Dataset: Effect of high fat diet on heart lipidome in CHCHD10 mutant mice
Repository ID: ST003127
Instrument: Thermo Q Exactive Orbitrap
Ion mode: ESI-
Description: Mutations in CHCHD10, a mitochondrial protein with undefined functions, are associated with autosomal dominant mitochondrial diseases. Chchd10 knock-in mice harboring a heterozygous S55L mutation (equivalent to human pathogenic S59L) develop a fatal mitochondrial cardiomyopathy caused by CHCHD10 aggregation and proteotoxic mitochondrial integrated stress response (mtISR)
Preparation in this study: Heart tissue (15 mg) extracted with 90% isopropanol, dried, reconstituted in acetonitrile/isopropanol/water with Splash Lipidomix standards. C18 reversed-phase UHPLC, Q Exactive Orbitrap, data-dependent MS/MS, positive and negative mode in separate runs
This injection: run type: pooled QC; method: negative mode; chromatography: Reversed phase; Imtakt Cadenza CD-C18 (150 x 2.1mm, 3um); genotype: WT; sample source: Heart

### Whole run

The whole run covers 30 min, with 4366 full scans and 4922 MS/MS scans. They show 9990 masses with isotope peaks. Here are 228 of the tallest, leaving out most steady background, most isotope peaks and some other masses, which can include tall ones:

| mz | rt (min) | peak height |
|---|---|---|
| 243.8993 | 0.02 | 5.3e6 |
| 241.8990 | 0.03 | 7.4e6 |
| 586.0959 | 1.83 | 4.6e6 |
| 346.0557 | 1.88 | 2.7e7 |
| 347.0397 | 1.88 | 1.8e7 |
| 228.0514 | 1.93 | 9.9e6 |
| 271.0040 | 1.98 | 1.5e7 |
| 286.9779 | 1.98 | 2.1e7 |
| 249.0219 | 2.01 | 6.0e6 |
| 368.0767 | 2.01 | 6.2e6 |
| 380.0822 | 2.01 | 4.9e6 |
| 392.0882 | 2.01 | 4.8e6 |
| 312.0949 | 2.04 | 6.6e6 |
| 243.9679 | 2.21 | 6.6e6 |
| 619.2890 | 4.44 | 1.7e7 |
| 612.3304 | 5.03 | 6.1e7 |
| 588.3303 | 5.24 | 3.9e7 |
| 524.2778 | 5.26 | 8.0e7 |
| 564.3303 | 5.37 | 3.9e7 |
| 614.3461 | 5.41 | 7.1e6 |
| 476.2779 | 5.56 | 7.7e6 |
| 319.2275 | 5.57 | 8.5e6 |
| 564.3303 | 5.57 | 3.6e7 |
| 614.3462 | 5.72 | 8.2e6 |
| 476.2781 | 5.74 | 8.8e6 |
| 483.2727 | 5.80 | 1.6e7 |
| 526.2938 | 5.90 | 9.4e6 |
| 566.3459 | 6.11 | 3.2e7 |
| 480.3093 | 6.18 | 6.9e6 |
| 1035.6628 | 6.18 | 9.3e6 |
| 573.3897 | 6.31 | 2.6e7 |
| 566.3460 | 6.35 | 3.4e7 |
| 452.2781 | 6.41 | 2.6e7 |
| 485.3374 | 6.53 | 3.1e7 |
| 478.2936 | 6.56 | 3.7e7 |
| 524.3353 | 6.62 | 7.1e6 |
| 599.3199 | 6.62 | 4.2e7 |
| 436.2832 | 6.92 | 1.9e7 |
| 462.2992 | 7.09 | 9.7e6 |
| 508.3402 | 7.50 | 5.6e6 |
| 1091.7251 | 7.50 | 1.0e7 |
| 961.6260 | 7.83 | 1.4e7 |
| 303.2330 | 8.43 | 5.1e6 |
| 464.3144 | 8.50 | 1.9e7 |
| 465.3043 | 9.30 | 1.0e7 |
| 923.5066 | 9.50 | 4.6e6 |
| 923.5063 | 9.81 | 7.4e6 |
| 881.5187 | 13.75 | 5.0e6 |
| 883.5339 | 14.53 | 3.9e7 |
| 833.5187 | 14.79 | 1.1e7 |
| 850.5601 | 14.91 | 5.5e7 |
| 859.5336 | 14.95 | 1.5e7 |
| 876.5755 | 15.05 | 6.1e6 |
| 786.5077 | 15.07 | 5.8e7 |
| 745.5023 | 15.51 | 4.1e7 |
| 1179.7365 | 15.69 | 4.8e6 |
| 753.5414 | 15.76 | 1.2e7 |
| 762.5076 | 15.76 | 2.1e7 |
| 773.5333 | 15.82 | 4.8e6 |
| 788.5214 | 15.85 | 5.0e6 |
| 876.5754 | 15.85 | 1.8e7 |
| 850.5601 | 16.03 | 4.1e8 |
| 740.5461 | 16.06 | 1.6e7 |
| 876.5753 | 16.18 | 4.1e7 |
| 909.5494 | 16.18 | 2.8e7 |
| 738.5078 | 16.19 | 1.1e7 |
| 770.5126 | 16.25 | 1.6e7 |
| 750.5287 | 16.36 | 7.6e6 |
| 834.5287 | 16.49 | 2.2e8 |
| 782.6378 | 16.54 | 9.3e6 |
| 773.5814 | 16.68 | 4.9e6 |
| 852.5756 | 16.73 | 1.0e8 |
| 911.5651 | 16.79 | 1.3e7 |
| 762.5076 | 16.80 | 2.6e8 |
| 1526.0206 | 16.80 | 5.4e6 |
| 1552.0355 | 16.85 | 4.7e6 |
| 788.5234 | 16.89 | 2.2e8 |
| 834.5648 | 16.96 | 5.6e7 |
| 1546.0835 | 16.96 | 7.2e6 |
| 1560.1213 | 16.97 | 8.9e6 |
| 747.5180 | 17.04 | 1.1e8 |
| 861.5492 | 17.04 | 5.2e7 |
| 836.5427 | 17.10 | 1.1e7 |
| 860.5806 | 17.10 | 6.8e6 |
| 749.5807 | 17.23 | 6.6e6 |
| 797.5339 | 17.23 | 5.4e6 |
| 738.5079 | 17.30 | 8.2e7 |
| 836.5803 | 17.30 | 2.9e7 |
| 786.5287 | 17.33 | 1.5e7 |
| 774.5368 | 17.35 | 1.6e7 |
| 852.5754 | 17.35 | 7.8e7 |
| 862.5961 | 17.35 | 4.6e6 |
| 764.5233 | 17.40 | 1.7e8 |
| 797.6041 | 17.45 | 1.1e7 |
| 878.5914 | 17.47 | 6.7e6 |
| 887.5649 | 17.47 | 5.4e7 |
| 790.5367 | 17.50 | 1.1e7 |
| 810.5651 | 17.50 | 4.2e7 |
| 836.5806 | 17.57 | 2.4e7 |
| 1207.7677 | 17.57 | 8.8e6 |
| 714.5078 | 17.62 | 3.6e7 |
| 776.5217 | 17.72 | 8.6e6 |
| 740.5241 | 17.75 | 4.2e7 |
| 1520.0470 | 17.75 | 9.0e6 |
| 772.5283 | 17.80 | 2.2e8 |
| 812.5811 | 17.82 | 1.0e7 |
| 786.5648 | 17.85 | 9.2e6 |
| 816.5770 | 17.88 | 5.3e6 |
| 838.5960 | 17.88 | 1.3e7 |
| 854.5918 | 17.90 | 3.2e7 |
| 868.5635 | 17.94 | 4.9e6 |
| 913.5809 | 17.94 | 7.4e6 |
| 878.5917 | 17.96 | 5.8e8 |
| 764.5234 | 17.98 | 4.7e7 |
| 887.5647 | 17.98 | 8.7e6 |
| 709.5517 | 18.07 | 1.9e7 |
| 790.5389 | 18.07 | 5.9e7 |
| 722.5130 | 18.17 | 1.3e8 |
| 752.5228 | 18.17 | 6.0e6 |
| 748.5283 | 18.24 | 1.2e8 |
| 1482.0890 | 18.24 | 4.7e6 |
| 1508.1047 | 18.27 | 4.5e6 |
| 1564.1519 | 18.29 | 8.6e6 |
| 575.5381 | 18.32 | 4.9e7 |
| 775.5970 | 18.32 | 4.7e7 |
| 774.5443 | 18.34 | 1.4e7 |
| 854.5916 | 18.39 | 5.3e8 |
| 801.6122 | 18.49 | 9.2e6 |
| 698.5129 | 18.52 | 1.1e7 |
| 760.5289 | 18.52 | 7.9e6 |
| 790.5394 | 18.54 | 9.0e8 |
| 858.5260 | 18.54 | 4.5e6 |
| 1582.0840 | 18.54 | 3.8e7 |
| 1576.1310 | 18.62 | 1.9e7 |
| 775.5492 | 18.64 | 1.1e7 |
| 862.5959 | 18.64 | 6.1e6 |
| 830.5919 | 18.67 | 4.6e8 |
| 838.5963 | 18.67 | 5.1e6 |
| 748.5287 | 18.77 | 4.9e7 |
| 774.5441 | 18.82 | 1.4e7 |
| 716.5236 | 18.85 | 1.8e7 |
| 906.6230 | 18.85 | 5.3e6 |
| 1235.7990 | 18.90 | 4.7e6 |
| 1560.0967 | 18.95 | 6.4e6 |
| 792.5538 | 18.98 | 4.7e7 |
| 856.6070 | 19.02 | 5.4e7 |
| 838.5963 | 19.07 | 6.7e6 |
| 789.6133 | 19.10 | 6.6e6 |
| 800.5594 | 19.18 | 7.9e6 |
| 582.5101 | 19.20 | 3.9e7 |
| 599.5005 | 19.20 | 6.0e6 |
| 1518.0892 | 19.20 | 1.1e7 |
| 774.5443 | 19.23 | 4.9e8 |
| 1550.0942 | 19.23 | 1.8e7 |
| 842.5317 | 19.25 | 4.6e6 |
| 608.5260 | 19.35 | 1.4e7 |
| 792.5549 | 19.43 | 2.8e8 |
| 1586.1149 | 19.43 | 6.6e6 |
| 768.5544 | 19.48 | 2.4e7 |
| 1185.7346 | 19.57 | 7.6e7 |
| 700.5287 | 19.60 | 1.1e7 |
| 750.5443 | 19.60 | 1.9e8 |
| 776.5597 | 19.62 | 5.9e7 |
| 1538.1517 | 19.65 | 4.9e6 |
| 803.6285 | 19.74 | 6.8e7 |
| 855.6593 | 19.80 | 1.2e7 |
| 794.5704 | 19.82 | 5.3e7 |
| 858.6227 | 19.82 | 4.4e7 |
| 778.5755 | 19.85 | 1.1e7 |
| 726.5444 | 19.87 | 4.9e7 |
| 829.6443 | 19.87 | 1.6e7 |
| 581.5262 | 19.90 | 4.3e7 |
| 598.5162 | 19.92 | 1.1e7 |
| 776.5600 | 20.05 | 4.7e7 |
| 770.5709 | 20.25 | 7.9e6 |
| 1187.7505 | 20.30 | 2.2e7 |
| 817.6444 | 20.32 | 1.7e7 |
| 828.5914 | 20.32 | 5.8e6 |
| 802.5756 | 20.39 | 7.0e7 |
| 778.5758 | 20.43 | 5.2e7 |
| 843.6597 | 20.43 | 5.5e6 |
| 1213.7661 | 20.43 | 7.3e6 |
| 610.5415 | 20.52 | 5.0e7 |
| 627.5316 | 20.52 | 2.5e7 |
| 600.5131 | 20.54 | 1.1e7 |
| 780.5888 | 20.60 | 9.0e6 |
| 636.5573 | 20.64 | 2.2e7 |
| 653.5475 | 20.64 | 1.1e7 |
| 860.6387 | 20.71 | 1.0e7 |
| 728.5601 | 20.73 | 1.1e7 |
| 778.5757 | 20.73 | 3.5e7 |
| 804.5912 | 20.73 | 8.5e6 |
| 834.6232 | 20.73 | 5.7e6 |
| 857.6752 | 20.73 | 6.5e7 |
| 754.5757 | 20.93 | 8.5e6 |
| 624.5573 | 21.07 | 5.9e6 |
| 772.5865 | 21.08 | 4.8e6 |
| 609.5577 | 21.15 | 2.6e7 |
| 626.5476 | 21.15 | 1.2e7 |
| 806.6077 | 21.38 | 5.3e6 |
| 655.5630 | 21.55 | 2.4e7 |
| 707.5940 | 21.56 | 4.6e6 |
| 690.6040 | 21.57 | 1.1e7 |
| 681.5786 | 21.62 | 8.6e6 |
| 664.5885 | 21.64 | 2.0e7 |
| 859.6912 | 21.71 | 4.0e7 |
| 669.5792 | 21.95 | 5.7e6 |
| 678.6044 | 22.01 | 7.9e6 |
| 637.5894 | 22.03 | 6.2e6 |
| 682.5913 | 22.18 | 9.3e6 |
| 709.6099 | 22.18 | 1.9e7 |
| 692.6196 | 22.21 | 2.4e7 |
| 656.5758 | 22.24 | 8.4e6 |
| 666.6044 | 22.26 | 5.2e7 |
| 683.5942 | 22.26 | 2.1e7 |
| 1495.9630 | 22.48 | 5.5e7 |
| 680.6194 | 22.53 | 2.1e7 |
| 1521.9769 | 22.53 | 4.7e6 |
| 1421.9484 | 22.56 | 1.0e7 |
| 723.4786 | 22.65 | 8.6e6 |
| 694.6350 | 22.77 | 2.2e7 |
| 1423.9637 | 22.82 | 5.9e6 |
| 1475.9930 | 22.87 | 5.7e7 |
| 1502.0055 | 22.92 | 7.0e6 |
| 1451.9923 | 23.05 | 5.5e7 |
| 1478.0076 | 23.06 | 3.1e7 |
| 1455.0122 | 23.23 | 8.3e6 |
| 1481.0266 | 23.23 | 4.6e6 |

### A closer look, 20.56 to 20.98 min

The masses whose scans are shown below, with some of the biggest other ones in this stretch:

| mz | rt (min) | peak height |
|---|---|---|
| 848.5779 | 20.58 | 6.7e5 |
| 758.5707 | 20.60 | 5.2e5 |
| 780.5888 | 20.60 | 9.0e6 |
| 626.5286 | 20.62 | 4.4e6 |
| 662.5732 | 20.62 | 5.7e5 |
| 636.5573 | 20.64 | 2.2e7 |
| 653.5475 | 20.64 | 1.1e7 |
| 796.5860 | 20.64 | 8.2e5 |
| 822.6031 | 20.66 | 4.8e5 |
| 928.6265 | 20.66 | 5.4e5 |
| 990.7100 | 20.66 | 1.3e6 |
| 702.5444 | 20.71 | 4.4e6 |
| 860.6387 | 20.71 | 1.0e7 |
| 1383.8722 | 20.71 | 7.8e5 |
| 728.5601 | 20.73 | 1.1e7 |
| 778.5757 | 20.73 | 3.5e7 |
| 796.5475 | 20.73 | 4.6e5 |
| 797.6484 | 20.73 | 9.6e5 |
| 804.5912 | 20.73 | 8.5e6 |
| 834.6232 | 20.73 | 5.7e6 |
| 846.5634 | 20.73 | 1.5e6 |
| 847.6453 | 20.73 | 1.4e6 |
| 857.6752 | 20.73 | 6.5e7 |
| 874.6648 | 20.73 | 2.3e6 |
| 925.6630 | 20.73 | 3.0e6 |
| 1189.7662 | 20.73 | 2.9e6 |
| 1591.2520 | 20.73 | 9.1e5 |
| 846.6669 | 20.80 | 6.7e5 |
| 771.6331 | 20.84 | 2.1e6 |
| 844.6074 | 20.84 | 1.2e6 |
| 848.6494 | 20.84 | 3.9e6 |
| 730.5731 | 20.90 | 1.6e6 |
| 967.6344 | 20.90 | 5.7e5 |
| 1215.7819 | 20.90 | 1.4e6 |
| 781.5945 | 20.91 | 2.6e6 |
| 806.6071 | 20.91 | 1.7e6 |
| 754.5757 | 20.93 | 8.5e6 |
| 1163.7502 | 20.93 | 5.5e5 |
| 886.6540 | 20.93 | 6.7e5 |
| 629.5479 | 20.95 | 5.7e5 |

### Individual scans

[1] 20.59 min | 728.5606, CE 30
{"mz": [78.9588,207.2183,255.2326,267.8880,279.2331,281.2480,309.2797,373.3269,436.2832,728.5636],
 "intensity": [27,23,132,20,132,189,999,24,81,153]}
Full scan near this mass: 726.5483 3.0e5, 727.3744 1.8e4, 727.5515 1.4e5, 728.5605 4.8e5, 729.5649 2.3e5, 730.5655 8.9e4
Lipid PE O-36:2 (C41H80NO7P, [M-H]-); chains and positions are not fixed.
Fragment ions:
  255.2326 = C16H31O2-
  279.2331 = C18H31O2-
  281.2480 = C18H33O2-
  309.2797 = C20H37O2-
  436.2832 = C21H43NO6P-
  728.5636 = precursor

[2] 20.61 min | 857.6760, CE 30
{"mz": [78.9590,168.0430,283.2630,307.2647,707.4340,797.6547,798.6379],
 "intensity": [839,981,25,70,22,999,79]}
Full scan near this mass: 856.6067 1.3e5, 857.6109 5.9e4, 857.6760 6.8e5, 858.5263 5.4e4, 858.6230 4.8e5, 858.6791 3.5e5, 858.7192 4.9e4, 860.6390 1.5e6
SM 42:2;O2, C47H93N2O6P, [M+HCOO]-; sphingomyelin by its class-specific fragments.
Fragment ions:
  78.9590 = O3P-
  168.0430 = C4H11NO4P-
  307.2647 = C20H35O2-
  797.6547 = C46H90N2O6P- (C2H4O2 lost)
  798.6379 = C46H89NO7P- (C2H5NO lost)

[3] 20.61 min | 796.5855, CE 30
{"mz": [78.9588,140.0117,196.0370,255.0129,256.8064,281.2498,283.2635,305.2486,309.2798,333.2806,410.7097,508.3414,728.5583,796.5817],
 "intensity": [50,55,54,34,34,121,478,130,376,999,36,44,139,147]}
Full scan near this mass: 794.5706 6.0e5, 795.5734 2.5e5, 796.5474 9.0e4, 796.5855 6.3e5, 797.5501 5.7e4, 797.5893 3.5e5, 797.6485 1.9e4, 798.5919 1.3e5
Level 3: PE 18:0_22:3 | C45H84NO8P | [M-H]-.
Fragment ions:
  78.9588 = O3P-
  140.0117 = C2H7NO4P-
  283.2635 = C18H35O2-
  305.2486 = C20H33O2-
  309.2798 = C20H37O2-
  333.2806 = C22H37O2-
  508.3414 = C25H51NO7P-
  728.5583 = C41H79NO7P- (C4H4O lost)
  796.5817 = precursor

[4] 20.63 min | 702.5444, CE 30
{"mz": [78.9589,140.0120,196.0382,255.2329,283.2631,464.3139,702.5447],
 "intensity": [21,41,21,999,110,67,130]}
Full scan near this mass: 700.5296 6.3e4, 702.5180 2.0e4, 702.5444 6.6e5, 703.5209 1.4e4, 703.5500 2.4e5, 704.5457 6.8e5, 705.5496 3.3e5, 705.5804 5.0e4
Ion C39H77NO7P-, likely [M-H]- of C39H78NO7P; structure open. Likely class: Glycerophospholipids.
Fragment ions:
  140.0120 = C2H7NO4P-
  255.2329 = C16H31O2-
  464.3139 = C23H47NO6P-
  702.5447 = precursor

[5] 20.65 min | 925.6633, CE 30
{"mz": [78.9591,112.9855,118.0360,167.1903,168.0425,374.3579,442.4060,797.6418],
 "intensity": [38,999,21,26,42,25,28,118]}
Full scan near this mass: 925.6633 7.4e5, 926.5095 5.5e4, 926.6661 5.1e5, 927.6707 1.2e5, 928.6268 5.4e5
Comes out with scan 2, and together they fit one molecule, C47H93N2O6P, as [M+HCOO]- there and [M+HCOO+HCOONa]- here. That would make the ion C49H95N2NaO10P-.
Fragment ions:
  112.9855 = C2H2NaO4-

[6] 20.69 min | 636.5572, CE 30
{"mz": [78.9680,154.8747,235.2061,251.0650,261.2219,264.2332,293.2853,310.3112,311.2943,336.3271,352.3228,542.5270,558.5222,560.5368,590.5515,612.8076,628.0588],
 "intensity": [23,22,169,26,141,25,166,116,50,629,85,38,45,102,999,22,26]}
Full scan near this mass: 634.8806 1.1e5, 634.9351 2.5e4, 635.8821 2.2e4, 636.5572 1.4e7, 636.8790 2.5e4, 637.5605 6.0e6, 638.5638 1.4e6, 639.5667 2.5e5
Composition C39H74NO5-; not identified further.
Fragment ions:
  235.2061 = C16H27O-
  261.2219 = C18H29O-
  293.2853 = C20H37O-
  310.3112 = C20H40NO-
  336.3271 = C22H42NO-
  352.3228 = C22H42NO2-
  590.5515 = C38H72NO3- (CH2O2 lost)

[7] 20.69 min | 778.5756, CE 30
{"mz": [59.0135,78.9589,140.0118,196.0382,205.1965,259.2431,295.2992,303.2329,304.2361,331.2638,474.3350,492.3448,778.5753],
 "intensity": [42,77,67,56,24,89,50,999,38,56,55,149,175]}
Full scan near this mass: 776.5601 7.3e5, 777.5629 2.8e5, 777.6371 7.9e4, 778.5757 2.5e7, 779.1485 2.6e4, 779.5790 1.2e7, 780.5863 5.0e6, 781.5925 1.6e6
Ion C45H81NO7P-, likely [M-H]- of C45H82NO7P; structure open. Likely class: Glycerophospholipids.
Fragment ions:
  59.0135 = C2H3O2-
  78.9589 = O3P-
  140.0118 = C2H7NO4P-
  196.0382 = C5H11NO5P-
  259.2431 = C19H31-
  303.2329 = C20H31O2-
  331.2638 = C22H35O2-
  474.3350 = C25H49NO5P-
  492.3448 = C25H51NO6P-
  778.5753 = precursor

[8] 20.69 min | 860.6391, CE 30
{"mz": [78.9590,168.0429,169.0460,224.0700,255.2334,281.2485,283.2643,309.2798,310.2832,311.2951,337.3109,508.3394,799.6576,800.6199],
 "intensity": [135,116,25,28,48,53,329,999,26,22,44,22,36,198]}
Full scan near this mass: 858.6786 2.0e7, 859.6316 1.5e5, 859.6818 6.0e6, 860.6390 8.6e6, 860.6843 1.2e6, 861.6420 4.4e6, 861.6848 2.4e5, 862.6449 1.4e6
phosphatidylcholine; PC 18:0_20:1; C46H90NO8P; [M+HCOO]-.
Fragment ions:
  78.9590 = O3P-
  168.0429 = C4H11NO4P-
  255.2334 = C16H31O2-
  281.2485 = C18H33O2-
  283.2643 = C18H35O2-
  309.2798 = C20H37O2-
  337.3109 = C22H41O2-

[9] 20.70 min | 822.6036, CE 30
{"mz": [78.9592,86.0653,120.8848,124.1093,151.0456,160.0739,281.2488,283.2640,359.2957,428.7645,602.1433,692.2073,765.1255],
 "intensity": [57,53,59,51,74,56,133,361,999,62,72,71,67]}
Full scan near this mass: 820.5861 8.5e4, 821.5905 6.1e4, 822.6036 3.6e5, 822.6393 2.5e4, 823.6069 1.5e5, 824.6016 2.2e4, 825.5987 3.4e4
Ion C47H85NO8P-, likely [M-H]- of C47H86NO8P; structure open.
Fragment ions:
  78.9592 = O3P-
  281.2488 = C18H33O2-
  283.2640 = C18H35O2-
  359.2957 = C24H39O2-

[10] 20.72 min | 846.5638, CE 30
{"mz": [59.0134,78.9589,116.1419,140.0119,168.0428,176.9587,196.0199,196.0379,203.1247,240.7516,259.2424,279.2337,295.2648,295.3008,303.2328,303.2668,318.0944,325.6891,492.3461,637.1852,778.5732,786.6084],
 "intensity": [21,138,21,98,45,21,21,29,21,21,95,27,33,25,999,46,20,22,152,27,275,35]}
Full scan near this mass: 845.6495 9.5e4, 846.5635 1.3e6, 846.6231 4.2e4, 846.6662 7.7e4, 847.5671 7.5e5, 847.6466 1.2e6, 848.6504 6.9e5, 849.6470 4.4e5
Comes out with scan 7, and together they fit one molecule, C45H82NO7P, as [M-H]- there and [M-H+HCOONa]- here. Lipid PE O-40:5 (C45H82NO7P, [M-H+HCOONa]-); chains and positions are not fixed. This ion alone may not settle the call.
Fragment ions:
  78.9589 = O3P-
  259.2424 = C19H31-
  303.2328 = C20H31O2-
  303.2668 = C19H36NaO-

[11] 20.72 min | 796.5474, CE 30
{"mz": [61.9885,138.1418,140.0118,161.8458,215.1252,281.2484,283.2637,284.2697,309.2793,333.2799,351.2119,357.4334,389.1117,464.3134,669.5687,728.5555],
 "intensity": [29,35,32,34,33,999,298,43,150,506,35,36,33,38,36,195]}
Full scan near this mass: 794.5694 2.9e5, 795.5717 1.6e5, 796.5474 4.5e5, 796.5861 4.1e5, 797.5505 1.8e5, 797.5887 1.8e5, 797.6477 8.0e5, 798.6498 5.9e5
Elutes with scan 1, and together they fit one molecule, C41H80NO7P, as [M-H]- there and [M-H+HCOONa]- here. So this ion is probably C42H80NNaO9P-.
Fragment ions:
  281.2484 = C18H33O2-
  283.2637 = C18H35O2-
  309.2793 = C20H37O2-
  333.2799 = C22H37O2-

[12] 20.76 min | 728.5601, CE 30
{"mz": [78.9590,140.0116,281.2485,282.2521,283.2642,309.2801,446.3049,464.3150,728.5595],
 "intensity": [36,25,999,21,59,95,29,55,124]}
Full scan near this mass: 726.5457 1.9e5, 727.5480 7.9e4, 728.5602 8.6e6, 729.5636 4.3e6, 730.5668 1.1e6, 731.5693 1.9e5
Composition C41H79NO7P-; not identified further. Likely class: Glycerophospholipids.
Fragment ions:
  281.2485 = C18H33O2-
  283.2642 = C18H35O2-
  309.2801 = C20H37O2-
  464.3150 = C23H47NO6P-
  728.5595 = precursor

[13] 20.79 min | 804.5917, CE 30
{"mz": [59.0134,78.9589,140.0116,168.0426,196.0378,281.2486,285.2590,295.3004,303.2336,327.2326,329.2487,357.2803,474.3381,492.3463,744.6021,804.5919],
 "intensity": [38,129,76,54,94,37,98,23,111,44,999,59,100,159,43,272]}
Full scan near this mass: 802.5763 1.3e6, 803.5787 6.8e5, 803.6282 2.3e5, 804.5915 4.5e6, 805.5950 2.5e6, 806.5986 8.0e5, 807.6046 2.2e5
Tentatively the lipid PE O-42:6 (C47H84NO7P, [M-H]-).
Fragment ions:
  78.9589 = O3P-
  140.0116 = C2H7NO4P-
  168.0426 = C4H11NO4P-
  196.0378 = C5H11NO5P-
  285.2590 = C21H33-
  303.2336 = C20H31O2-
  327.2326 = C22H31O2-
  329.2487 = C22H33O2-
  357.2803 = C24H37O2-
  492.3463 = C25H51NO6P-
  804.5919 = precursor

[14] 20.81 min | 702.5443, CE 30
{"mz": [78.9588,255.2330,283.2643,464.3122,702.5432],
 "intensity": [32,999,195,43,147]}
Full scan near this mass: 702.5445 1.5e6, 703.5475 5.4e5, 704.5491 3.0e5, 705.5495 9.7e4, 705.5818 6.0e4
Composition C39H77NO7P-; not identified further.
Fragment ions:
  255.2330 = C16H31O2-
  283.2643 = C18H35O2-
  702.5432 = precursor

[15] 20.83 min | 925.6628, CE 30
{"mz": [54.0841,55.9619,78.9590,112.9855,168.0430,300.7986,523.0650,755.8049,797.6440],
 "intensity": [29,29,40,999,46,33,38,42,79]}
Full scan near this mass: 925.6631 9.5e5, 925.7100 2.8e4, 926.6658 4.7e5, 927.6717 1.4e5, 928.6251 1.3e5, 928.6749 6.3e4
This mass peaks at the same time as that of scan 2, and the two masses fit one molecule, C47H93N2O6P, as [M+HCOO]- there and [M+HCOO+HCOONa]- here. So this ion is probably C49H95N2NaO10P-.
Fragment ions:
  78.9590 = O3P-
  112.9855 = C2H2NaO4-
  797.6440 = C47H90O7P-

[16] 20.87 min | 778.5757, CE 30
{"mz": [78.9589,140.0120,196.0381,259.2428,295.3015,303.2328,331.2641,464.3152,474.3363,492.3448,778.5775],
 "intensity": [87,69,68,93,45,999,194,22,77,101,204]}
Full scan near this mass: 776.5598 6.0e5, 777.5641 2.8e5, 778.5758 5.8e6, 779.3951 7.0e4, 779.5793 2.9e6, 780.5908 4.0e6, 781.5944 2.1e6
Comes out with scan 10, and the two masses fit one molecule, C45H82NO7P, as [M-H+HCOONa]- there and [M-H]- here. The ion is then C45H81NO7P-.
Fragment ions:
  78.9589 = O3P-
  140.0120 = C2H7NO4P-
  196.0381 = C5H11NO5P-
  259.2428 = C19H31-
  295.3015 = C20H39O-
  303.2328 = C20H31O2-
  331.2641 = C22H35O2-
  474.3363 = C25H49NO5P-
  492.3448 = C25H51NO6P-
  778.5775 = precursor

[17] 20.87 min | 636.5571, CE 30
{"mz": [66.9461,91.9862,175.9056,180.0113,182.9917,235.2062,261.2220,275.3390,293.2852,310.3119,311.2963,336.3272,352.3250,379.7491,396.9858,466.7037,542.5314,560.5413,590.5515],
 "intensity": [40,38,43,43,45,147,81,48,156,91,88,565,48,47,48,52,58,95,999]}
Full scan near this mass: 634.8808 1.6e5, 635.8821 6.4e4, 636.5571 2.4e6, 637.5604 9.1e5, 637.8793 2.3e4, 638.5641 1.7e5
Composition C39H74NO5-; not identified further. Likely class: Fatty Acyls.
Fragment ions:
  235.2062 = C16H27O-
  261.2220 = C18H29O-
  293.2852 = C20H37O-
  310.3119 = C20H40NO-
  311.2963 = C20H39O2-
  336.3272 = C22H42NO-
  542.5314 = C37H68NO- (C2H6O4 lost)
  560.5413 = C37H70NO2- (C2H4O3 lost)
  590.5515 = C38H72NO3- (CH2O2 lost)

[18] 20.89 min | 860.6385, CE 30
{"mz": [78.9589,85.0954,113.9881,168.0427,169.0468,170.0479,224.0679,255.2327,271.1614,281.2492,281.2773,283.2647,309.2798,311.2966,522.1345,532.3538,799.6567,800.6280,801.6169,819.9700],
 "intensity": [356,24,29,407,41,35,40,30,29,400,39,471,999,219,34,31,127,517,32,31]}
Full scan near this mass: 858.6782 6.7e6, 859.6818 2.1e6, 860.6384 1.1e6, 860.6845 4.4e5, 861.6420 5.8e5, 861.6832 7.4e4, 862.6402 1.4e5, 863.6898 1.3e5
Composition C47H91NO10P-; not identified further. Likely class: Glycerophospholipids.
Fragment ions:
  78.9589 = O3P-
  168.0427 = C4H11NO4P-
  281.2492 = C18H33O2-
  283.2647 = C18H35O2-
  309.2798 = C20H37O2-

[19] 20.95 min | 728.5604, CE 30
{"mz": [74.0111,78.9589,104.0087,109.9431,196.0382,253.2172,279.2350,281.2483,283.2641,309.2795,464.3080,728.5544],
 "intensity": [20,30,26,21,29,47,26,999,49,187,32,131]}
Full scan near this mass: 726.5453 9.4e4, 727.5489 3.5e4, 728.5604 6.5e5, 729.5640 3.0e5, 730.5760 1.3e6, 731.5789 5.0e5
Ion C41H79NO7P-, likely [M-H]- of C41H80NO7P; structure open.
Fragment ions:
  253.2172 = C16H29O2-
  281.2483 = C18H33O2-
  283.2641 = C18H35O2-
  309.2795 = C20H37O2-
  728.5544 = precursor

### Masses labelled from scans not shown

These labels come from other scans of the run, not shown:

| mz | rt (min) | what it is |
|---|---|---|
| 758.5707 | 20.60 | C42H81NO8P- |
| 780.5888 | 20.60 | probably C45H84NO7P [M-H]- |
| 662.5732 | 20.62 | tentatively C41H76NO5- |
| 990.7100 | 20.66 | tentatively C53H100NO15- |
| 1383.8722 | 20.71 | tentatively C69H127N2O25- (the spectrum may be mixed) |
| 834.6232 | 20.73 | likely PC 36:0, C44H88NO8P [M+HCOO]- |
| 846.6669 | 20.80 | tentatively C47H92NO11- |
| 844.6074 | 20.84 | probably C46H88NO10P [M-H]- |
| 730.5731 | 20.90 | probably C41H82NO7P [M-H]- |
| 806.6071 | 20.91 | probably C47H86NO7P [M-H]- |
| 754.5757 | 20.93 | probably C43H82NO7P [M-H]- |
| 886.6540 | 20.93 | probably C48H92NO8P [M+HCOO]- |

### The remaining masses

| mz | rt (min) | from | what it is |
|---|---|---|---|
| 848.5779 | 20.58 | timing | probably [M-H+HCOONa]- of the molecule that gives 780.5888 (C45H84NO7P) |
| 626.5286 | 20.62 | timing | probably [M+Cl]- of the molecule that gives 636.5573 (C38H73NO3) |
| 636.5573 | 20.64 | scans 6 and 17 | C39H74NO5-, which with 626.5286 and 653.5475 fits [M+HCOO]- of C38H73NO3 |
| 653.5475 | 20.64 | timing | probably [M+NO3]- of the molecule that gives 636.5573 (C38H73NO3) |
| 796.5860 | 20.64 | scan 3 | PE 18:0_22:3, C45H84NO8P [M-H]- |
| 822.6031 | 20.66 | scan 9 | probably C47H86NO8P [M-H]- |
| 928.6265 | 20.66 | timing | probably [M+HCOO+HCOONa]- of the molecule that gives 860.6387 (PC 18:0_20:1) |
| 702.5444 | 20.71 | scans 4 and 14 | probably C39H78NO7P [M-H]- |
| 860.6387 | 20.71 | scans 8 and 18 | PC 18:0_20:1, C46H90NO8P [M+HCOO]- |
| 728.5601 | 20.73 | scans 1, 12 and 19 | PE O-36:2, C41H80NO7P [M-H]- |
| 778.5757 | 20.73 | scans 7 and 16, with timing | probably [M-H]- of the molecule that gives 846.5634 (likely PE O-40:5) |
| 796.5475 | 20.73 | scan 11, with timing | probably [M-H+HCOONa]- of the molecule that gives 728.5601 (PE O-36:2) |
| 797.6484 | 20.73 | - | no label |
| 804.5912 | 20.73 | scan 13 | tentatively PE O-42:6, C47H84NO7P [M-H]- |
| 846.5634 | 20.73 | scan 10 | likely PE O-40:5, C45H82NO7P [M-H+HCOONa]- |
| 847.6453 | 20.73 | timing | probably [M+Cl]- of the molecule that gives 857.6752 (SM 42:2;O2) |
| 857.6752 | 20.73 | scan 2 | SM 42:2;O2, C47H93N2O6P [M+HCOO]- |
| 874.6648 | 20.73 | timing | probably [M+NO3]- of the molecule that gives 857.6752 (SM 42:2;O2) |
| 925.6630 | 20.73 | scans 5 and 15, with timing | probably [M+HCOO+HCOONa]- of the molecule that gives 857.6752 (SM 42:2;O2) |
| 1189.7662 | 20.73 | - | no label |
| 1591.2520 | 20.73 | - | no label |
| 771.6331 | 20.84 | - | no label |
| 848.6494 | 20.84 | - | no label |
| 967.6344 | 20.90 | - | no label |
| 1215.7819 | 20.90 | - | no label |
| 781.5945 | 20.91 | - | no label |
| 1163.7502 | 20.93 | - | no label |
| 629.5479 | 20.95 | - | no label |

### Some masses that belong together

- At 20.60 min, 2 masses probably come from one molecule, C45H84NO7P: 780.5888 [M-H]- and 848.5779 [M-H+HCOONa]-.
- At 20.64 min, 3 masses probably come from one molecule, C38H73NO3: 636.5573 [M+HCOO]-, 626.5286 [M+Cl]- and 653.5475 [M+NO3]-.
- At 20.71 min, 2 masses probably come from one molecule, PC 18:0_20:1 (C46H90NO8P): 860.6387 [M+HCOO]- and 928.6265 [M+HCOO+HCOONa]-.
- At 20.73 min, 4 masses probably come from one molecule, SM 42:2;O2 (C47H93N2O6P): 857.6752 [M+HCOO]-, 847.6453 [M+Cl]-, 874.6648 [M+NO3]- and 925.6630 [M+HCOO+HCOONa]-.
- At 20.73 min, 2 masses probably come from one molecule, PE O-36:2 (C41H80NO7P): 728.5601 [M-H]- and 796.5475 [M-H+HCOONa]-.
- At 20.73 min, 2 masses probably come from one molecule, likely PE O-40:5 (C45H82NO7P): 846.5634 [M-H+HCOONa]- and 778.5757 [M-H]-.